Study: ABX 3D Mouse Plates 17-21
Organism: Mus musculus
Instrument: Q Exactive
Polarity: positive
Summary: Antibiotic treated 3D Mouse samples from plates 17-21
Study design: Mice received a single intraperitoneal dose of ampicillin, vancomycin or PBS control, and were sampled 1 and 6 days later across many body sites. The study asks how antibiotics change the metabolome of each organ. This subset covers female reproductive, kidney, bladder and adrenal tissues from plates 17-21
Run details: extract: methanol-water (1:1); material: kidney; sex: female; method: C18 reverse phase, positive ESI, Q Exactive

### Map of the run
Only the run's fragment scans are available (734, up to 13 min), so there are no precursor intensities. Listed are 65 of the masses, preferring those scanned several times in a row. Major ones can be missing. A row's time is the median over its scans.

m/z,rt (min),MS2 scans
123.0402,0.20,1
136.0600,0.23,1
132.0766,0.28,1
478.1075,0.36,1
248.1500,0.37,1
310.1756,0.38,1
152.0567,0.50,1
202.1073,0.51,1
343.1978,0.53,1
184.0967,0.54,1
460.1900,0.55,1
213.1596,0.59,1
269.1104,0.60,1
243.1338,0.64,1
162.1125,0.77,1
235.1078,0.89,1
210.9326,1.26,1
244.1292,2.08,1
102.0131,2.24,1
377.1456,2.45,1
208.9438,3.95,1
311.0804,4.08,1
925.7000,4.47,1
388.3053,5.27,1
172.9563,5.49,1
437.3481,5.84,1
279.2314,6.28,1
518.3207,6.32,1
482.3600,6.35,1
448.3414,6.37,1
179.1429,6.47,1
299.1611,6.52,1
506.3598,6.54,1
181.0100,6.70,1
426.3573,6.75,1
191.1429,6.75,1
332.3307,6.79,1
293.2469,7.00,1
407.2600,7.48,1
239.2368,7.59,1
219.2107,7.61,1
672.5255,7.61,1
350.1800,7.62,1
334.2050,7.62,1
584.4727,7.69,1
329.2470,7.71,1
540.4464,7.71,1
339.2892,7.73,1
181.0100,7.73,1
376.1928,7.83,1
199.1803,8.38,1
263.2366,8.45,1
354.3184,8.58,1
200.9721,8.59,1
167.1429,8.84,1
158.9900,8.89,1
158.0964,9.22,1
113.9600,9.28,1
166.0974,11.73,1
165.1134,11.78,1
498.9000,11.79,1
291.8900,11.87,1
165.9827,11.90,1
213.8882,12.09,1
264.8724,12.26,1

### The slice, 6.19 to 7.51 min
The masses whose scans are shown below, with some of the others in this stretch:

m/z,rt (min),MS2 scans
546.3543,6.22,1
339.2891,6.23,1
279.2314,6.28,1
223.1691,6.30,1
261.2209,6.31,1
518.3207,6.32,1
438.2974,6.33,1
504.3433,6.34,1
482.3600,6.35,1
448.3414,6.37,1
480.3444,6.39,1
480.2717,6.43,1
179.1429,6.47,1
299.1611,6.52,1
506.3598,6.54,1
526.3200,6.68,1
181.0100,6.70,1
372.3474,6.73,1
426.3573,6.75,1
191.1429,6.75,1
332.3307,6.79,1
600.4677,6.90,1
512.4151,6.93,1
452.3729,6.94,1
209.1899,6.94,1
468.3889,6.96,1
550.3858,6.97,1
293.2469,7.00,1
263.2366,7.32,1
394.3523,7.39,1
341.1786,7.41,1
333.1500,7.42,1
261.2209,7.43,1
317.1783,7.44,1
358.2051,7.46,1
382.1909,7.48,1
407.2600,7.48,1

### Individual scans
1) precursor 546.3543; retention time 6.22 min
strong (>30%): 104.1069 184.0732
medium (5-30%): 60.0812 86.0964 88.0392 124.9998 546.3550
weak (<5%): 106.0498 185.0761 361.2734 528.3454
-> Fragments are those of a lysophosphatidylcholine. Mass fits LPC 20:3, C28H52NO7P, as [M+H]+.
Peak assignments:
  m/z 60.0812 C3H10N+
  m/z 86.0964 C5H12N+
  m/z 88.0392 C3H6NO2+
  m/z 104.1069 C5H14NO+
  m/z 106.0498 C3H8NO3+
  m/z 124.9998 C2H6O4P+
  m/z 184.0732 C5H15NO4P+
  m/z 546.3550 C28H53NO7P+ precursor

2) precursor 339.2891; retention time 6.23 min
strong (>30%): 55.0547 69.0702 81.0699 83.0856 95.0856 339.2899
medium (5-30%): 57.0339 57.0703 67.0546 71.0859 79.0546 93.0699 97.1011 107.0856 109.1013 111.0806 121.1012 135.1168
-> Likely formula C21H40O4 ([M+H-H2O]+, ion C21H39O3+). Confidence 0.97. Class: Glycerolipids.
Peak assignments:
  m/z 55.0547 C4H7+
  m/z 57.0339 C3H5O+
  m/z 57.0703 C4H9+
  m/z 67.0546 C5H7+
  m/z 69.0702 C5H9+
  m/z 71.0859 C5H11+
  m/z 79.0546 C6H7+
  m/z 81.0699 C6H9+
  m/z 83.0856 C6H11+
  m/z 93.0699 C7H9+
  m/z 95.0856 C7H11+
  m/z 97.1011 C7H13+
  m/z 107.0856 C8H11+
  m/z 109.1013 C8H13+
  m/z 111.0806 C7H11O+
  m/z 121.1012 C9H13+
  m/z 135.1168 C10H15+
  m/z 339.2899 C21H39O3+ precursor

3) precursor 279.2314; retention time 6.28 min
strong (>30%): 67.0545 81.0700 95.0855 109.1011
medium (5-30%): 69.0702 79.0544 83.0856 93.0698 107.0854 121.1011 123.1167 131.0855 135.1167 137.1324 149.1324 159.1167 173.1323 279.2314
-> Ion formula C18H31O2+; adduct and structure open. Confidence 1.00. Class: Fatty Acyls.
Peak assignments:
  m/z 67.0545 C5H7+
  m/z 69.0702 C5H9+
  m/z 79.0544 C6H7+
  m/z 81.0700 C6H9+
  m/z 83.0856 C6H11+
  m/z 93.0698 C7H9+
  m/z 95.0855 C7H11+
  m/z 107.0854 C8H11+
  m/z 109.1011 C8H13+
  m/z 121.1011 C9H13+
  m/z 123.1167 C9H15+
  m/z 131.0855 C10H11+
  m/z 135.1167 C10H15+
  m/z 137.1324 C10H17+
  m/z 149.1324 C11H17+
  m/z 279.2314 C18H31O2+ precursor

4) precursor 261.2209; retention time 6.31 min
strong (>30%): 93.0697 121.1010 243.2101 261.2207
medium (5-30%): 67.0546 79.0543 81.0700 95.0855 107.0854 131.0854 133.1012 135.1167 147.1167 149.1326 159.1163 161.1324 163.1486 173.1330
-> Ion formula C18H29O+; adduct and structure open. Confidence 1.00.
Peak assignments:
  m/z 67.0546 C5H7+
  m/z 79.0543 C6H7+
  m/z 81.0700 C6H9+
  m/z 93.0697 C7H9+
  m/z 95.0855 C7H11+
  m/z 107.0854 C8H11+
  m/z 121.1010 C9H13+
  m/z 131.0854 C10H11+
  m/z 133.1012 C10H13+
  m/z 135.1167 C10H15+
  m/z 147.1167 C11H15+
  m/z 149.1326 C11H17+
  m/z 159.1163 C12H15+
  m/z 161.1324 C12H17+
  m/z 163.1486 C12H19+ loss of C6H10O
  m/z 173.1330 C13H17+ loss of C5H12O
  m/z 243.2101 C18H27+ loss of H2O
  m/z 261.2207 C18H29O+ precursor

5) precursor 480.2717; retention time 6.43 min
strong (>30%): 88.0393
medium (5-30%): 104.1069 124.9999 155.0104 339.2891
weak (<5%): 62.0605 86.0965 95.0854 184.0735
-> Ion formula probably C22H43NO8P+. Confidence 0.59.
Peak assignments:
  m/z 62.0605 C2H8NO+
  m/z 86.0965 C5H12N+
  m/z 88.0393 C3H6NO2+
  m/z 95.0854 C7H11+
  m/z 104.1069 C5H14NO+
  m/z 124.9999 C2H6O4P+
  m/z 155.0104 C3H8O5P+
  m/z 184.0735 C5H15NO4P+
  m/z 339.2891 C21H39O3+

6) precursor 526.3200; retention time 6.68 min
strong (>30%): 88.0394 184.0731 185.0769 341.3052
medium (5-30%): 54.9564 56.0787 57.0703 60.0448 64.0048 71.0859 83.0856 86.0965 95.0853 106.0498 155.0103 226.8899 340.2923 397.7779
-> By mass alone: 106.0498 C3H8NO3+, 95.0853 C7H11+, 88.0394 C3H6NO2+, 86.0965 C5H12N+, 83.0856 C6H11+, 71.0859 C5H11+, 60.0448 C2H6NO+, 57.0703 C4H9+.

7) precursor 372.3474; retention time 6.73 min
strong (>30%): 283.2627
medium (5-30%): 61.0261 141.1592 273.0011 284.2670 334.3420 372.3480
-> Ion formula probably C22H46NO3+. Confidence 0.72.
Peak assignments:
  m/z 283.2627 C18H35O2+ loss of C4H11NO
  m/z 372.3480 C22H46NO3+ precursor

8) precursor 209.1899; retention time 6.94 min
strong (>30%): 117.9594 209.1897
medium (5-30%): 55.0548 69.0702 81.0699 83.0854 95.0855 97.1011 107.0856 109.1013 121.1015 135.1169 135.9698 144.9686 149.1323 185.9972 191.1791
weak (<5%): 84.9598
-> Ion formula C14H25O+; adduct and structure open. Confidence 1.00.
Peak assignments:
  m/z 55.0548 C4H7+
  m/z 69.0702 C5H9+
  m/z 81.0699 C6H9+
  m/z 83.0854 C6H11+
  m/z 95.0855 C7H11+
  m/z 97.1011 C7H13+
  m/z 107.0856 C8H11+
  m/z 109.1013 C8H13+
  m/z 121.1015 C9H13+ loss of C5H12O
  m/z 135.1169 C10H15+ loss of C4H10O
  m/z 149.1323 C11H17+ loss of C3H8O
  m/z 191.1791 C14H23+ loss of H2O
  m/z 209.1897 C14H25O+ precursor

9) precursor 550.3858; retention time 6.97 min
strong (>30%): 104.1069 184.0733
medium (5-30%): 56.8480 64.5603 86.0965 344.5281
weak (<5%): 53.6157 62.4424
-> Likely formula C28H56NO7P ([M+H]+, ion C28H57NO7P+). Confidence 0.82. Class: Glycerophospholipids.
Peak assignments:
  m/z 86.0965 C5H12N+
  m/z 104.1069 C5H14NO+
  m/z 184.0733 C5H15NO4P+

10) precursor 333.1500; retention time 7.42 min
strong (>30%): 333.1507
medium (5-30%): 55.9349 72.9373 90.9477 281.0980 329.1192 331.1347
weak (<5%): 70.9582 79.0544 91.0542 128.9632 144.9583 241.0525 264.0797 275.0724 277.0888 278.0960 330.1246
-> Probably not a sample metabolite as such: iron adduct ion, FeC18H29O2+. Confidence 0.58.

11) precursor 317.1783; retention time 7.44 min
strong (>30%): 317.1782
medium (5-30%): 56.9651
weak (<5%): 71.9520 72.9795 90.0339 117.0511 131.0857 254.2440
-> By mass alone: 131.0857 C10H11+, 90.0339 C6H4N+.

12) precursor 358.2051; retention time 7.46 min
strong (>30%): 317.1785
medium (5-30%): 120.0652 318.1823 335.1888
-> Ion formula probably C18H32NO4S+. A better scan would help confirm this. Confidence 0.73.
Peak assignments:
  m/z 120.0652 C4H10NO3+
  m/z 317.1785 C16H29O4S+ loss of C2H3N

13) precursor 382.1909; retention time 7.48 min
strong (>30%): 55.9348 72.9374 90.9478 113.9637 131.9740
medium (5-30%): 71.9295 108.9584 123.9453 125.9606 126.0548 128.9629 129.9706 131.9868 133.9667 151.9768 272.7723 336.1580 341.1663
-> Probably not a sample metabolite as such: iron adduct ion, FeC18H34N2O3+. Confidence 0.76.

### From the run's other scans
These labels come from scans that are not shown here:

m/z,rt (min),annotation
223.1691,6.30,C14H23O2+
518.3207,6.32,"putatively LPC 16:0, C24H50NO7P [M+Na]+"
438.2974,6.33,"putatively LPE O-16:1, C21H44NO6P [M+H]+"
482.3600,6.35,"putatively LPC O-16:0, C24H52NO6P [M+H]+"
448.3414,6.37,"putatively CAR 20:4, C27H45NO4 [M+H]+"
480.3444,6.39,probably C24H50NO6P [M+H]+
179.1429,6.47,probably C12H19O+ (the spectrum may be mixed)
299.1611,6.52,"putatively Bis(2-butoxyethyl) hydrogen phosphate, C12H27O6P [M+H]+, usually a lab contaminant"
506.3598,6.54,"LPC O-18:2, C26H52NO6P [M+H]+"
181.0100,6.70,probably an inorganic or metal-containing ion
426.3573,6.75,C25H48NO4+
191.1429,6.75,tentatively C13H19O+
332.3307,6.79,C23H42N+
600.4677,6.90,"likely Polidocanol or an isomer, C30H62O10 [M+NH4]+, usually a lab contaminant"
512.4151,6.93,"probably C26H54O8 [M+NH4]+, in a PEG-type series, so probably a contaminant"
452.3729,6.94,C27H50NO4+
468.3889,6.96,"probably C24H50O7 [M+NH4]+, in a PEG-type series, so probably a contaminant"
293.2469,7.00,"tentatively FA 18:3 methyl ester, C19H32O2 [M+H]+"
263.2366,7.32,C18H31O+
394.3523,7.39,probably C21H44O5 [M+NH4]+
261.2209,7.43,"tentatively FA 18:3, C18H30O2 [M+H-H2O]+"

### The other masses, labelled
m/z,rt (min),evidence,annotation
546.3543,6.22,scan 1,"LPC 20:3, C28H52NO7P [M+H]+"
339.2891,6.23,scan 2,probably C21H40O4 [M+H-H2O]+
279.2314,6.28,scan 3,C18H31O2+
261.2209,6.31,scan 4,C18H29O+
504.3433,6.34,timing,probably [M+Na]+ of the molecule that gives 482.3600 (putatively LPC O-16:0)
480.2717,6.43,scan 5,tentatively C22H43NO8P+
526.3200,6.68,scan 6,unknown
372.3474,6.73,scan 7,tentatively C22H46NO3+
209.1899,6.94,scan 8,C14H25O+
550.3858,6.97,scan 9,probably C28H56NO7P [M+H]+
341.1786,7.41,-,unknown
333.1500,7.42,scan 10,probably an iron adduct ion
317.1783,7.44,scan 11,unknown
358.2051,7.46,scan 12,tentatively C18H32NO4S+
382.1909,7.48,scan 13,probably an iron adduct ion
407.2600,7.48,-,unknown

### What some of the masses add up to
- At 6.35 min, 2 masses probably come from one molecule, putatively LPC O-16:0 (C24H52NO6P): 482.3600 [M+H]+ and 504.3433 [M+Na]+.